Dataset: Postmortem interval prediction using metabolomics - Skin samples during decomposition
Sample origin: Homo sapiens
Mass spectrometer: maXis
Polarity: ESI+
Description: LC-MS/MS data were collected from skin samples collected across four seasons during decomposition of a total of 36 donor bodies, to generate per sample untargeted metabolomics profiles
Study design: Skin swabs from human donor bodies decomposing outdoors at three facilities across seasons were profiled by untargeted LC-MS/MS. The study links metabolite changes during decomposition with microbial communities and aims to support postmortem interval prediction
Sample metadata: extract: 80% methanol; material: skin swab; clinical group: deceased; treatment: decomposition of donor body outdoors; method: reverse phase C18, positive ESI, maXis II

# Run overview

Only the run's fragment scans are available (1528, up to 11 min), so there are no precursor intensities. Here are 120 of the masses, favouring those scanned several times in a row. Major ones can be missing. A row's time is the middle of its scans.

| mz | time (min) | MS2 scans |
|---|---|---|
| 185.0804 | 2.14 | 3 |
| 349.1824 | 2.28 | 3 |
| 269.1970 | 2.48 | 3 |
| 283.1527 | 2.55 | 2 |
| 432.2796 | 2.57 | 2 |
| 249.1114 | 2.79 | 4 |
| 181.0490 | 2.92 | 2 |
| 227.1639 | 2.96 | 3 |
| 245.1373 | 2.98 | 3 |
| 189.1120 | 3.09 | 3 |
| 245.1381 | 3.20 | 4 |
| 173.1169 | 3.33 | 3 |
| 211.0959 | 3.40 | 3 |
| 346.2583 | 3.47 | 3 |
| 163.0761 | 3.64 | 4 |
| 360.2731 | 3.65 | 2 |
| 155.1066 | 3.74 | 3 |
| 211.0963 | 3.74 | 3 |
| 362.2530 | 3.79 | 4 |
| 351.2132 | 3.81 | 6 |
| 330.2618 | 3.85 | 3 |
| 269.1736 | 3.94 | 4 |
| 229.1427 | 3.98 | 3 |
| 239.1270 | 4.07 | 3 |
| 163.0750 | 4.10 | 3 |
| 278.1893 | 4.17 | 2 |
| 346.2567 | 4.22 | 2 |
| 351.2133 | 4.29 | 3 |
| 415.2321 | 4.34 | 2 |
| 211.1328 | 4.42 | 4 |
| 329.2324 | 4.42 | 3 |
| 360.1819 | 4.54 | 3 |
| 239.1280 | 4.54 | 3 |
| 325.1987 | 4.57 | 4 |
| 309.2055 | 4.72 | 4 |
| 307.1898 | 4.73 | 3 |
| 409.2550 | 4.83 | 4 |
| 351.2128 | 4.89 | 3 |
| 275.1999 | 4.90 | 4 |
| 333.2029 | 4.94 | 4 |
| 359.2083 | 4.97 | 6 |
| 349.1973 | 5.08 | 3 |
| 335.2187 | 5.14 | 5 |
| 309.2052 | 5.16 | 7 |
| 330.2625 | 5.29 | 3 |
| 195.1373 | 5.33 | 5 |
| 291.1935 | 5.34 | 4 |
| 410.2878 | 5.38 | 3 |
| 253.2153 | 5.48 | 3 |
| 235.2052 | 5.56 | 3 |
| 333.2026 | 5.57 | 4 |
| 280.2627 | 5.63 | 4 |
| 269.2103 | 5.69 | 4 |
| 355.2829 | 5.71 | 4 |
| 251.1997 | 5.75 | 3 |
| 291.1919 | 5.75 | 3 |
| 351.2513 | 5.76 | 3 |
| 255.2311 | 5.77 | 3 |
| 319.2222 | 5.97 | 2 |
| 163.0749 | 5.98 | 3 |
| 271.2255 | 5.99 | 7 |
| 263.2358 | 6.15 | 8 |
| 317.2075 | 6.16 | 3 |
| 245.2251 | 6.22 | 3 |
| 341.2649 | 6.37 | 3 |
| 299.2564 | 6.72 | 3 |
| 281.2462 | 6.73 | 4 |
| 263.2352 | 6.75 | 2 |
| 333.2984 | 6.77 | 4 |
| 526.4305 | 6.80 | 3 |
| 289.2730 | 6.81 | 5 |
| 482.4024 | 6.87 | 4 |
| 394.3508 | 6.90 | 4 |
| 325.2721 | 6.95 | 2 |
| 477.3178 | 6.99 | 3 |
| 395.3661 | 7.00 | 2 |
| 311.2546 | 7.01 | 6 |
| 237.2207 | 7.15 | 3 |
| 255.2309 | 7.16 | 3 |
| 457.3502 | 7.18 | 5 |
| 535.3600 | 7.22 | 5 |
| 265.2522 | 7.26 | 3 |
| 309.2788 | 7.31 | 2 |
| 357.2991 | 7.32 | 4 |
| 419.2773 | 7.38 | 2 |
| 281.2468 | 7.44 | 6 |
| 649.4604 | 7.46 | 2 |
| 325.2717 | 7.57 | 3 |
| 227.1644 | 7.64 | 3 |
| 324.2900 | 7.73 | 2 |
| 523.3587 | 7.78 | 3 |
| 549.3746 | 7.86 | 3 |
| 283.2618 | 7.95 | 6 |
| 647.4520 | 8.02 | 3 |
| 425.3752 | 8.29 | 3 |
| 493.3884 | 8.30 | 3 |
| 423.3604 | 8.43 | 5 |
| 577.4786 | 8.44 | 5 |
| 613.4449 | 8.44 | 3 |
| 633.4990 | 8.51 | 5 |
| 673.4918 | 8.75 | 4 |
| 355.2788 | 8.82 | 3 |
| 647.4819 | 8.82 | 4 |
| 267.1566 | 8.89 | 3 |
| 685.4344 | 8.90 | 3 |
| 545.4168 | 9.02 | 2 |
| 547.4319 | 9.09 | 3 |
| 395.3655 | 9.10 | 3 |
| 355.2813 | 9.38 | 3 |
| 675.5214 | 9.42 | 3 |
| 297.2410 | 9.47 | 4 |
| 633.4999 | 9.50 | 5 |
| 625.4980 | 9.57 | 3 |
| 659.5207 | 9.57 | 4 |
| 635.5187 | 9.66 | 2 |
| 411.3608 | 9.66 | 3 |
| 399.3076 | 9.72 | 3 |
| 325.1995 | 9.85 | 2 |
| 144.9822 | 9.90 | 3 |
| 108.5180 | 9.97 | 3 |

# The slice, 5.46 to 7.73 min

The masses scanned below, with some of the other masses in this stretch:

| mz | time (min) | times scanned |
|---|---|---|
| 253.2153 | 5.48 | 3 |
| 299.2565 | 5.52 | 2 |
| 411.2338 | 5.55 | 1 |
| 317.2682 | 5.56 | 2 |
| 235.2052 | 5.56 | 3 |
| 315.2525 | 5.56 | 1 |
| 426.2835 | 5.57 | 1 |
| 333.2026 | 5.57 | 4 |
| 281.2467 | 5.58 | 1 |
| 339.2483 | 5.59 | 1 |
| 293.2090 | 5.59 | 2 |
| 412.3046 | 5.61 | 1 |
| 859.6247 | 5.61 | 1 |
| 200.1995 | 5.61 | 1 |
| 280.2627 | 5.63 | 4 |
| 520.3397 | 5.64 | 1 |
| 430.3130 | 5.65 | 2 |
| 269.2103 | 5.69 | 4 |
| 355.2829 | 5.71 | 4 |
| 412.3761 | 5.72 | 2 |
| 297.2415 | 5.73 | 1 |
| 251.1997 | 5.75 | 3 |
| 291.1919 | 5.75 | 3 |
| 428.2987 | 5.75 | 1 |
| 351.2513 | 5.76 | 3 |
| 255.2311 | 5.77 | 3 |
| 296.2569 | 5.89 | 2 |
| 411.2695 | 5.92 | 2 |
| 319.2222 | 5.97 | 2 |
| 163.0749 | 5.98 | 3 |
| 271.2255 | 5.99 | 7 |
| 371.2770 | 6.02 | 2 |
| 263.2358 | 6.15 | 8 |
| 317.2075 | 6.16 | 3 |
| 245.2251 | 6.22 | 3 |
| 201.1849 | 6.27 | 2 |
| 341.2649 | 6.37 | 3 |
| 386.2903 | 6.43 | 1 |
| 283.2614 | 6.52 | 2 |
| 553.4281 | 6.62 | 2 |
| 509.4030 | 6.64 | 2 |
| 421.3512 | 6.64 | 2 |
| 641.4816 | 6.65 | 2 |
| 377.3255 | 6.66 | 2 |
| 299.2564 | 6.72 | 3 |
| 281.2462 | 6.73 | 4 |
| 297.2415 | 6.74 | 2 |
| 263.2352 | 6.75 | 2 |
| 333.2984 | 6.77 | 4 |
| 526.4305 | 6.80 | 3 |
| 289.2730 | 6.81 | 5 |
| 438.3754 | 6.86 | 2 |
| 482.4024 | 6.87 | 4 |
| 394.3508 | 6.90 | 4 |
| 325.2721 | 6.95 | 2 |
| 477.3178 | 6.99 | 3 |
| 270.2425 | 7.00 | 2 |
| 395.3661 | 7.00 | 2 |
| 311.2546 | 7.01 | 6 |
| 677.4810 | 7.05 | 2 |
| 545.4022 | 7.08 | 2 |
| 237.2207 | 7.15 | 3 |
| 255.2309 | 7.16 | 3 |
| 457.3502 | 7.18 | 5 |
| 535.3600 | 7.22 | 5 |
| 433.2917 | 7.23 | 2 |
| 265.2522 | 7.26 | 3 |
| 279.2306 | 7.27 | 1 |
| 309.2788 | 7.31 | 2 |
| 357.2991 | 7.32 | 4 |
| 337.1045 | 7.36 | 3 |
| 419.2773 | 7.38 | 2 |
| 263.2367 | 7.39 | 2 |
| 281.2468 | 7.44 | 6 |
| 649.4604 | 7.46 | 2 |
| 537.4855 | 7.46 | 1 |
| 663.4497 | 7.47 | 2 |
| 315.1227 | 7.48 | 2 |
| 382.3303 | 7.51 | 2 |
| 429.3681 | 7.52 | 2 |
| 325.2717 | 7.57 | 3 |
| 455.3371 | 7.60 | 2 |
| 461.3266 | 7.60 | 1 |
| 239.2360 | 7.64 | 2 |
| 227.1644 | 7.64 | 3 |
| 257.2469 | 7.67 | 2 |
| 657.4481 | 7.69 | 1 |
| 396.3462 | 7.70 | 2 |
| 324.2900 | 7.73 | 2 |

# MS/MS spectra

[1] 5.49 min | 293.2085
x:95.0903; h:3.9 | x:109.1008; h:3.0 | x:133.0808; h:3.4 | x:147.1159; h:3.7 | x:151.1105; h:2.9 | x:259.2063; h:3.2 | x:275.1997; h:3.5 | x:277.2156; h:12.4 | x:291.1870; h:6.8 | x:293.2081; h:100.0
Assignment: Ion formula probably C18H29O3+. A better scan would help confirm this.

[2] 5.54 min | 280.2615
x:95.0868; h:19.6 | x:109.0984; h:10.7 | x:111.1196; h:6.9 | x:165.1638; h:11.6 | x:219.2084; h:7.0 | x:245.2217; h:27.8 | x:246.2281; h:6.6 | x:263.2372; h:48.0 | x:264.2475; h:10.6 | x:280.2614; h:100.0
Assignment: Tentatively the lipid FA 18:2 amide (C18H33NO, [M+H]+). (p = 0.66).
Fragment ions:
95.0868 C7H11+
165.1638 C12H21+
219.2084 C16H27+
263.2372 C18H31O+
280.2614 precursor

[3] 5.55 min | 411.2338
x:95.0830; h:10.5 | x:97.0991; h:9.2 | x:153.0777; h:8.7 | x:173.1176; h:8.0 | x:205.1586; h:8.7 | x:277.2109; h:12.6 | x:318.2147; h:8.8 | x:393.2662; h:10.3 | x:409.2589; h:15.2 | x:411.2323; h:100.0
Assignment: The ion is C20H36NaO7+. Another ion of the same compound would help confirm this.

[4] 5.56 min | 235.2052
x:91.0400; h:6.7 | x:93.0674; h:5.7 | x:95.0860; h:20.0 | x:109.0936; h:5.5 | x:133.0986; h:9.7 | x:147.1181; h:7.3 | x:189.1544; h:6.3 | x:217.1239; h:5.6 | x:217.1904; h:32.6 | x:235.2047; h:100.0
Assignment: Ion formula probably C16H27O+.

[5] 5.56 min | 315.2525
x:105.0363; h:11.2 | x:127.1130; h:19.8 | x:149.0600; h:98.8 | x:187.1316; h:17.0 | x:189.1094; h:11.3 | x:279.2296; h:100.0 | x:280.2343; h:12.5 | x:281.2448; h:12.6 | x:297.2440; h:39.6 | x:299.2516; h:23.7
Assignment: Ion C18H35O4+, likely [M+H]+ of C18H34O4; structure open. (p = 0.76).
Fragment ions:
127.1130 C8H15O+
187.1316 C10H19O3+
279.2296 C18H31O2+
297.2440 C18H33O3+

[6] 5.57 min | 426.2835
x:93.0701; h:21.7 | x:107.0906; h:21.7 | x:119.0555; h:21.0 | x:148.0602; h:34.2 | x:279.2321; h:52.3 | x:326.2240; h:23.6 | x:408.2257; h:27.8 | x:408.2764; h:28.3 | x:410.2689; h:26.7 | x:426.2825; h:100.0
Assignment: Ion formula probably C23H40NO6+. A better scan would help confirm this.

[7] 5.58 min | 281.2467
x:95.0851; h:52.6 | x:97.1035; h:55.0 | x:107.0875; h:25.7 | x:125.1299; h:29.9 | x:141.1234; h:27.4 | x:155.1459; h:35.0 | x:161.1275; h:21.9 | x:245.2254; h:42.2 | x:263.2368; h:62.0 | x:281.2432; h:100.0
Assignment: Losses from the precursor: H2O to 263.2368, 2 H2O to 245.2254. No formula scored well. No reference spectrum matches.

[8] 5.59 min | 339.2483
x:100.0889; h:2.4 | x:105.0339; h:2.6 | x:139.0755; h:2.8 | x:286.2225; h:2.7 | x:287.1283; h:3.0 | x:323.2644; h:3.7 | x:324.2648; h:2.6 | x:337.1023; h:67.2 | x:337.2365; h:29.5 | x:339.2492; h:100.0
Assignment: The ion is C18H36NaO4+. Another ion of the same compound would help confirm this.

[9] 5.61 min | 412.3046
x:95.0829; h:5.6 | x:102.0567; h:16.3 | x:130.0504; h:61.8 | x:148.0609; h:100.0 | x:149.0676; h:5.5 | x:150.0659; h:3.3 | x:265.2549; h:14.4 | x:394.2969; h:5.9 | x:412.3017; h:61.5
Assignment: The ion is C23H42NO5+. (p = 1.00). Class: Carboxylic acids and derivatives.
Fragment ions:
102.0567 C4H8NO2+
130.0504 C5H8NO3+
148.0609 C5H10NO4+
265.2549 C18H33O+
394.2969 C23H40NO4+
412.3017 precursor

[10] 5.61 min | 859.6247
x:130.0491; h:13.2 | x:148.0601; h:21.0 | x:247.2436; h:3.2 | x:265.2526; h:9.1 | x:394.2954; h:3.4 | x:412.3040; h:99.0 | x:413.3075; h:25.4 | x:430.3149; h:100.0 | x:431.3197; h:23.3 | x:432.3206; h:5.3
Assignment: Ion formula probably C46H87N2O12+. Another ion of the same compound would help confirm this. (p = 0.88).
Fragment ions:
130.0491 C5H8NO3+
148.0601 C5H10NO4+
265.2526 C18H33O+

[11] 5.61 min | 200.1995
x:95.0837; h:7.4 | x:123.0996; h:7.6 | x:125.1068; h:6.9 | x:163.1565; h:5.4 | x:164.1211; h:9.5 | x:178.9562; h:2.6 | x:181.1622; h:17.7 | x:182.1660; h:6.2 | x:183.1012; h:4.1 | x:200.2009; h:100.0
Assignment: Ion formula probably C12H26NO+. A better scan would help confirm this.

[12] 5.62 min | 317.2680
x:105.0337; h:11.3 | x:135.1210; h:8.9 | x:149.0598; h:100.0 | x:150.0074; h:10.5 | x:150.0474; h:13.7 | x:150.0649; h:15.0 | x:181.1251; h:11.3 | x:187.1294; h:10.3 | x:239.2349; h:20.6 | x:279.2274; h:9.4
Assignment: The ion is C18H37O4+. A better scan would help confirm this.

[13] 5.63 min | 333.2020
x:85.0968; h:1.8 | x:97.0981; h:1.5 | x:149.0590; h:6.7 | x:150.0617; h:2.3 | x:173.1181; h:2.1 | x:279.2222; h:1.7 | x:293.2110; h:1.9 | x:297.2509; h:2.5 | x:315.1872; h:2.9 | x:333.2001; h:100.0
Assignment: No formula scored well. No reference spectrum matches.

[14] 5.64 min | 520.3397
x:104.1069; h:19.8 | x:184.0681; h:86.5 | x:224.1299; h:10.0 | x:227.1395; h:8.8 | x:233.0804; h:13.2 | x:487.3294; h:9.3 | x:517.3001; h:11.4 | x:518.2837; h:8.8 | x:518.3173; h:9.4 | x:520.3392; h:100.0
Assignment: Ion formula probably C26H51NO7P+.

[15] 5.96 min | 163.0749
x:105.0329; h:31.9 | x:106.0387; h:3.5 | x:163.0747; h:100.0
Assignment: The ion is C10H11O2+. Possibly formed in the source. (p = 1.00).
Fragment ions:
105.0329 C7H5O+
163.0747 precursor

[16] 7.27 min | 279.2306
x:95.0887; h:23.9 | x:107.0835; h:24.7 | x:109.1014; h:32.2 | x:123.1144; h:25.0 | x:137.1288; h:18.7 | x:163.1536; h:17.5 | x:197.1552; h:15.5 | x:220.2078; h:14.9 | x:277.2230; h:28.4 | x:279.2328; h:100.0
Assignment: The ion is C18H31O2+. A better scan would help confirm this.

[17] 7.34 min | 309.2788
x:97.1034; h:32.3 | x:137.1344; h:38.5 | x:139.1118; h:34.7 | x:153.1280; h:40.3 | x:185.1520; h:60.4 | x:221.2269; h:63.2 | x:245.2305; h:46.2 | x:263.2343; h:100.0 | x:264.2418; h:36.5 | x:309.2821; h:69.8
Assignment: Ion formula probably C20H37O2+. Some main peaks are unassigned, so the spectrum may be mixed.

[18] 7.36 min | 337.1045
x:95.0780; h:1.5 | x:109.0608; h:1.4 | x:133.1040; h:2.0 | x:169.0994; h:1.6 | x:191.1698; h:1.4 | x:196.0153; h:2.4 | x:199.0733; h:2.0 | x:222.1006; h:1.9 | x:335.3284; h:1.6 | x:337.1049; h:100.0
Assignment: The ion is C18H18NaO5+. Another ion of the same compound would help confirm this.

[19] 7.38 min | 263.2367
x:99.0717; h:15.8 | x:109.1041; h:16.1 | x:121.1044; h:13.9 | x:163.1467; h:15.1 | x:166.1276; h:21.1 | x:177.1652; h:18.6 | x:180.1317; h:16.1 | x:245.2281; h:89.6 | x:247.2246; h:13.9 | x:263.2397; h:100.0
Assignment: The ion is C18H31O+.

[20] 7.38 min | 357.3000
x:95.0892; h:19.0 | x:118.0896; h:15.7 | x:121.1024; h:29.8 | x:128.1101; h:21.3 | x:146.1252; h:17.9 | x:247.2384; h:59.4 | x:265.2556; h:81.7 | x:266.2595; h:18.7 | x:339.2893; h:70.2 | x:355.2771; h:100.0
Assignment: The ion is C21H41O4+. Some main peaks are unassigned, so the spectrum may be mixed.

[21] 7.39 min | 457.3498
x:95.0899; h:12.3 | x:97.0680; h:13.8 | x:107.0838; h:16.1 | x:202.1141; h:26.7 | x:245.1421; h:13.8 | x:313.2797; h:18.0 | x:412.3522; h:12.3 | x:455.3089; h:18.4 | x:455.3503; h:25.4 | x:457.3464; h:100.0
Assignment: No formula scored well. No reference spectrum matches.

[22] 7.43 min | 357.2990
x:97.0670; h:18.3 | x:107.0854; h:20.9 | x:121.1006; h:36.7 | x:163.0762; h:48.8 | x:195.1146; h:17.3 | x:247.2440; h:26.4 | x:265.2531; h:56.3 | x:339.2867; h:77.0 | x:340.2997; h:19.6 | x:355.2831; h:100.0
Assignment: Ion C21H41O4+, likely [M+H]+ of C21H40O4; structure open.

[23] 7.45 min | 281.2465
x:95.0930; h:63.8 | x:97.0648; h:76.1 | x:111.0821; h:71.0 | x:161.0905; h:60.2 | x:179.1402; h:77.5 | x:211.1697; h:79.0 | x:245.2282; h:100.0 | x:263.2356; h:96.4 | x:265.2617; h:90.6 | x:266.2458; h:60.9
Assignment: Ion formula probably C18H33O2+. Some main peaks are unassigned, so the spectrum may be mixed.

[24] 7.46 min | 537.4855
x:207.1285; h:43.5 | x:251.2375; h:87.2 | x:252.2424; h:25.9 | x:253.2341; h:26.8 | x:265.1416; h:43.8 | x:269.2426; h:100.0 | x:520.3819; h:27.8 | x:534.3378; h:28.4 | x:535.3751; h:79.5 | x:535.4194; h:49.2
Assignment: Ion formula probably C34H65O4+. Some main peaks are unassigned, so the spectrum may be mixed.

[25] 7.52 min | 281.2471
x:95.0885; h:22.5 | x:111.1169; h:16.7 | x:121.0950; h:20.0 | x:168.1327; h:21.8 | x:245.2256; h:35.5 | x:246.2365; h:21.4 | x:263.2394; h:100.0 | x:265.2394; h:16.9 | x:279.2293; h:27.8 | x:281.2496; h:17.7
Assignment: The ion is C18H33O2+. Some main peaks are unassigned, so the spectrum may be mixed.

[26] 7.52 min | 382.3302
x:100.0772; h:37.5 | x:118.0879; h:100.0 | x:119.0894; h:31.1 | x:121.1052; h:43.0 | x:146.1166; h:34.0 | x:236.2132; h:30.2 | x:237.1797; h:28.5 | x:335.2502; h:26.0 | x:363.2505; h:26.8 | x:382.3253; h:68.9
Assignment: Low-mass fragments fit 118.0879 C5H12NO2+, 100.0772 C5H10NO+. No formula scored well. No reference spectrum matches.

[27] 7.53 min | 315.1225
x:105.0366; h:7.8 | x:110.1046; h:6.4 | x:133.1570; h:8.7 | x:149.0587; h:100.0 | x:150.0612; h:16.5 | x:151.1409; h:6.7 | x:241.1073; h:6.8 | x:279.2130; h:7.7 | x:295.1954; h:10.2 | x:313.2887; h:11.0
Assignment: Tentatively Diethylene glycol dibenzoate, O=C(OCCOCCOC(=O)c1ccccc1)c1ccccc1 (C18H18O5, [M+H]+). (p = 0.56).
Fragment ions:
149.0587 C9H9O2+
Ranked candidates for C18H18O5 [M+H]+:
Diethylene glycol dibenzoate, O=C(OCCOCCOC(=O)c1ccccc1)c1ccccc1 0.56
not listed 0.44

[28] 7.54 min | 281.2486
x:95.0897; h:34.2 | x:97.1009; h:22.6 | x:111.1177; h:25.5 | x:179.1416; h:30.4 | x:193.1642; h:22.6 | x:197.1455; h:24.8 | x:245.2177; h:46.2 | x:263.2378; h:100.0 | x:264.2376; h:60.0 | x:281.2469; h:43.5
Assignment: Ion formula probably C18H33O2+. Some main peaks are unassigned, so the spectrum may be mixed.

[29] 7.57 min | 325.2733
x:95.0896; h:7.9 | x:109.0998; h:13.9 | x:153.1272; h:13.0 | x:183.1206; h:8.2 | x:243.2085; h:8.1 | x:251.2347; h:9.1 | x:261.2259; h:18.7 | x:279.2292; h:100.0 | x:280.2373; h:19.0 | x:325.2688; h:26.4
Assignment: Ion formula probably C20H37O3+. (p = 0.63).
Fragment ions:
109.0998 C8H13+
153.1272 C10H17O+
243.2085 C18H27+
251.2347 C17H31O+
279.2292 C18H31O2+

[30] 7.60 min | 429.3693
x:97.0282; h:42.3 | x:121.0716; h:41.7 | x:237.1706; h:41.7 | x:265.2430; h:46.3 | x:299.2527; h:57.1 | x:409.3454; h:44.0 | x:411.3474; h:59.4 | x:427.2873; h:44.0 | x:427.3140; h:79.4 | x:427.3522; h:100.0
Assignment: Ion formula probably C29H49O2+. A better scan would help confirm this. Some main peaks are unassigned, so the spectrum may be mixed.

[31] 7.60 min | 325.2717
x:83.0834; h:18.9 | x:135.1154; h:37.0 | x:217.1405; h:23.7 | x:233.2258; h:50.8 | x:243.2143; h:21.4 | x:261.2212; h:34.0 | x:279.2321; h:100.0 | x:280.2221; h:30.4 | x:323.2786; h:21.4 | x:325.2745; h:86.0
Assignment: Ion formula probably C20H37O3+. A better scan would help confirm this.

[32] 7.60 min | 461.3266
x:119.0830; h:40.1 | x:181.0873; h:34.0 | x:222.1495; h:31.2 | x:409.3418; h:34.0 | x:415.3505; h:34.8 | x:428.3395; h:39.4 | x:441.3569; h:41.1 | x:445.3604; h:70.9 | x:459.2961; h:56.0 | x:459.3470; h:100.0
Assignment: Ion formula probably C28H45O5+. A better scan would help confirm this. Some main peaks are unassigned, so the spectrum may be mixed.

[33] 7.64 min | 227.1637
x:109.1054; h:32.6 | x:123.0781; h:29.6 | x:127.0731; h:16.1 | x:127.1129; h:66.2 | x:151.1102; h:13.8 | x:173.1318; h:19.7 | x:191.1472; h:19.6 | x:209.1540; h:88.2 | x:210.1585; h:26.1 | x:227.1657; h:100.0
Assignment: Ion C13H23O3+, likely [M+H]+ of C13H22O3; structure open. (p = 0.90).
Fragment ions:
127.1129 C8H15O+
151.1102 C10H15O+
173.1318 C13H17+
209.1540 C13H21O2+
227.1657 precursor

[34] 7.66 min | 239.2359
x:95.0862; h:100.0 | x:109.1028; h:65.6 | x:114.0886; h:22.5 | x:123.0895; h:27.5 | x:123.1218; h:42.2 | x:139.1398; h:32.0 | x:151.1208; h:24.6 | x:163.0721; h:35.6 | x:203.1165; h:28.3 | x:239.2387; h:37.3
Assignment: Ion C16H31O+, likely [M+H]+ of C16H30O; structure open. Some main peaks are unassigned, so the spectrum may be mixed.

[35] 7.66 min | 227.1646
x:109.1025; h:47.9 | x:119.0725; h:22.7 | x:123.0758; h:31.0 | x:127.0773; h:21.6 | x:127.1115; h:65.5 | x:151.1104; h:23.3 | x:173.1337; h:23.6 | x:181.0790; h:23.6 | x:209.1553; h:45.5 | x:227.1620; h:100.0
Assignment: Ion formula probably C13H23O3+. (p = 0.64).
Fragment ions:
109.1025 C8H13+
127.1115 C8H15O+
151.1104 C10H15O+
173.1337 C13H17+
209.1553 C13H21O2+
227.1620 precursor
Ranked candidates for C13H22O3 [M+H]+:
6,6-dimethyl-2,5,10-undecanetrione, CC(=O)CCCC(C)(C)C(=O)CCC(C)=O 0.17
CC1COC2(CC3CCC2(C)OC3(C)C)O1 0.05
CC1=CC(=O)CC(C)(C)C1CCC(O)CO 0.04
not listed 0.74

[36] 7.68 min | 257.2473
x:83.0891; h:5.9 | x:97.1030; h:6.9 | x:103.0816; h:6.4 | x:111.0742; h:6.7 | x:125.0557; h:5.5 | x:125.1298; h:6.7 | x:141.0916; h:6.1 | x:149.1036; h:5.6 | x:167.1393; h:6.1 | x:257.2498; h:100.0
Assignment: Ion formula probably C16H33O2+.

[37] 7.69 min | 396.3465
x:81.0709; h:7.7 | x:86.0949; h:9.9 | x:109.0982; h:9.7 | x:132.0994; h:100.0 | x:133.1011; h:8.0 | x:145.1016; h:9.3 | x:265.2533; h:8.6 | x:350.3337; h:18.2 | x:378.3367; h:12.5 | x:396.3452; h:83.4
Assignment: Ion C24H46NO3+, likely [M+H]+ of C24H45NO3; structure open.

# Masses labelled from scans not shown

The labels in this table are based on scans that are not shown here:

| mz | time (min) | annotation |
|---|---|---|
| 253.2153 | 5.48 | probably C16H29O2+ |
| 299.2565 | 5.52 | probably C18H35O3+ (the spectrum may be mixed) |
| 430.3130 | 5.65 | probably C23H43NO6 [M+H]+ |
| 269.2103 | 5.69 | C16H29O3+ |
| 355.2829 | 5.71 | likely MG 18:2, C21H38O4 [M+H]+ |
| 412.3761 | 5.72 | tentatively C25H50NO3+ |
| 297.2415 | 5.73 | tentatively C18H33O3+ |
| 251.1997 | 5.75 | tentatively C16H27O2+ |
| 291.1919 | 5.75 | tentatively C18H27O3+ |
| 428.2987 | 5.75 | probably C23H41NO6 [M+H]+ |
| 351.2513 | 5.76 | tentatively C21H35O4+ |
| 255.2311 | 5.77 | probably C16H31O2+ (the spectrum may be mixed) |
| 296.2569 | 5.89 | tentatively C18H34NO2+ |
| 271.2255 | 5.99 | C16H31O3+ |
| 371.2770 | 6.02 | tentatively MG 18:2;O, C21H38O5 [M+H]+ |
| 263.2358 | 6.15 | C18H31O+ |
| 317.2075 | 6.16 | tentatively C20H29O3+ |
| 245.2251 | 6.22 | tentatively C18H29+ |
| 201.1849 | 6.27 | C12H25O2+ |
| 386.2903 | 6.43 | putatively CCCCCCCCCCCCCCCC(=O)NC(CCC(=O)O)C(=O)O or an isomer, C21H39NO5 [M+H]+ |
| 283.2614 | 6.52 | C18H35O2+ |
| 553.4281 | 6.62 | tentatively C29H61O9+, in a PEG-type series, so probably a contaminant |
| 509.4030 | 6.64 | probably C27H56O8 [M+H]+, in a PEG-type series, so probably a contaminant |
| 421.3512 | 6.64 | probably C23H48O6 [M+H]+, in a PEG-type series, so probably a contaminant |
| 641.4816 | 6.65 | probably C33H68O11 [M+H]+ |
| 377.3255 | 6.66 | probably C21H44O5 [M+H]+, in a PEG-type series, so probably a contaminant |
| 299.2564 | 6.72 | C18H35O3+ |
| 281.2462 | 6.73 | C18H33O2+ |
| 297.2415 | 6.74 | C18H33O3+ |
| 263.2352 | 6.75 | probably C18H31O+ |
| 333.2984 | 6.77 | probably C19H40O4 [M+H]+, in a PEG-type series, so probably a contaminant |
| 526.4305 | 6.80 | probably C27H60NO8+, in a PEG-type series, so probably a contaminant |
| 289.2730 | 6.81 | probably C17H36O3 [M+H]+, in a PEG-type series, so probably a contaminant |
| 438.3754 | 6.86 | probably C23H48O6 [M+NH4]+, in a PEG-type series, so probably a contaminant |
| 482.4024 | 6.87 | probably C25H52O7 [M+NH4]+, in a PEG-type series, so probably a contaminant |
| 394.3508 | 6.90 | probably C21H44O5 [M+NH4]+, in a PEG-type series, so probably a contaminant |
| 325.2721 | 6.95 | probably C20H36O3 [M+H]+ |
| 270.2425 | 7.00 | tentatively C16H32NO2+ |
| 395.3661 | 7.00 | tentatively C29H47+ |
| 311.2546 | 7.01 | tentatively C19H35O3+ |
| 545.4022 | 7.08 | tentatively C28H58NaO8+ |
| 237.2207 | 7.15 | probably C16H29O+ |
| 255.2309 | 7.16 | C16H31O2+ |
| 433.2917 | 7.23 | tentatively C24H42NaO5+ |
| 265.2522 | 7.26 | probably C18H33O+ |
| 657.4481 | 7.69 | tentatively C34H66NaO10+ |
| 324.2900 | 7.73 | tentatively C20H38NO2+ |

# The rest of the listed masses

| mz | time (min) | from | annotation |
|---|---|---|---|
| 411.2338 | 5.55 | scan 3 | probably C20H36NaO7+ |
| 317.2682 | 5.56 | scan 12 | probably C18H37O4+ |
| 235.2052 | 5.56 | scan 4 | tentatively C16H27O+ |
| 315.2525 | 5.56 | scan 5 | probably C18H34O4 [M+H]+ |
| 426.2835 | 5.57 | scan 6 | tentatively C23H40NO6+ |
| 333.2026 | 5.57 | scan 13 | unknown |
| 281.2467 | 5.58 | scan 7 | unknown |
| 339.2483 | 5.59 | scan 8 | probably C18H36NaO4+ |
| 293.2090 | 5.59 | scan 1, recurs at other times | tentatively C18H29O3+ (perhaps background, or a peak's tail) |
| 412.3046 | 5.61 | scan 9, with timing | probably [M+H-H2O]+ of the molecule that gives 430.3130 (C23H43NO6) |
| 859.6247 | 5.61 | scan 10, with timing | probably [2M+H]+ of the molecule that gives 430.3130 (C23H43NO6) |
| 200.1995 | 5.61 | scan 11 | tentatively C12H26NO+ |
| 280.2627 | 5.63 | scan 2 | tentatively FA 18:2 amide, C18H33NO [M+H]+ |
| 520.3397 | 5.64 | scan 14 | tentatively C26H51NO7P+ |
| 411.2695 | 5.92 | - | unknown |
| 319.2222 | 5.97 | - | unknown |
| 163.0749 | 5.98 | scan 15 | C10H11O2+ |
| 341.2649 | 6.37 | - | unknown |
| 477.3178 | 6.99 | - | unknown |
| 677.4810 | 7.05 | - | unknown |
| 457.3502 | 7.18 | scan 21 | unknown |
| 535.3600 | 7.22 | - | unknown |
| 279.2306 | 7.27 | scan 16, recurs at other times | probably C18H31O2+ (perhaps background, or a peak's tail) |
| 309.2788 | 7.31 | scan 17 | tentatively C20H37O2+ (the spectrum may be mixed) |
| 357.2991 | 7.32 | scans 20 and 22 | probably C21H40O4 [M+H]+ |
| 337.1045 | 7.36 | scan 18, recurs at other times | probably C18H18NaO5+ (perhaps background, or a peak's tail) |
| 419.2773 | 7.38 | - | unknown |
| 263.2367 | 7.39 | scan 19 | probably C18H31O+ |
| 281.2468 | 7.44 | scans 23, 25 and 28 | tentatively C18H33O2+ (the spectrum may be mixed) |
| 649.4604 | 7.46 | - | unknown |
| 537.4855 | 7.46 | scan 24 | tentatively C34H65O4+ (the spectrum may be mixed) |
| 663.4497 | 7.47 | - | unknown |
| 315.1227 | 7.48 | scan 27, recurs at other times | tentatively Diethylene glycol dibenzoate, C18H18O5 [M+H]+, usually a lab contaminant (perhaps background, or a peak's tail) |
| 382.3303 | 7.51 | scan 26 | unknown |
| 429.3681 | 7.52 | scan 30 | tentatively C29H49O2+ (the spectrum may be mixed) |
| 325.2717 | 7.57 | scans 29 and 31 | tentatively C20H37O3+ |
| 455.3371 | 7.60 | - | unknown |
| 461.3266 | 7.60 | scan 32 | tentatively C28H45O5+ (the spectrum may be mixed) |
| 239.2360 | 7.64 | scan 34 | probably C16H30O [M+H]+ (the spectrum may be mixed) |
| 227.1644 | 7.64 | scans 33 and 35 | probably C13H22O3 [M+H]+ |
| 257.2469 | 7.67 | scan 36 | tentatively C16H33O2+ |
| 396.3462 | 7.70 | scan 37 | probably C24H45NO3 [M+H]+ |

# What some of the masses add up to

- At 5.65 min, 3 masses probably come from one molecule, C23H43NO6: 430.3130 [M+H]+, 412.3046 [M+H-H2O]+ and 859.6247 [2M+H]+.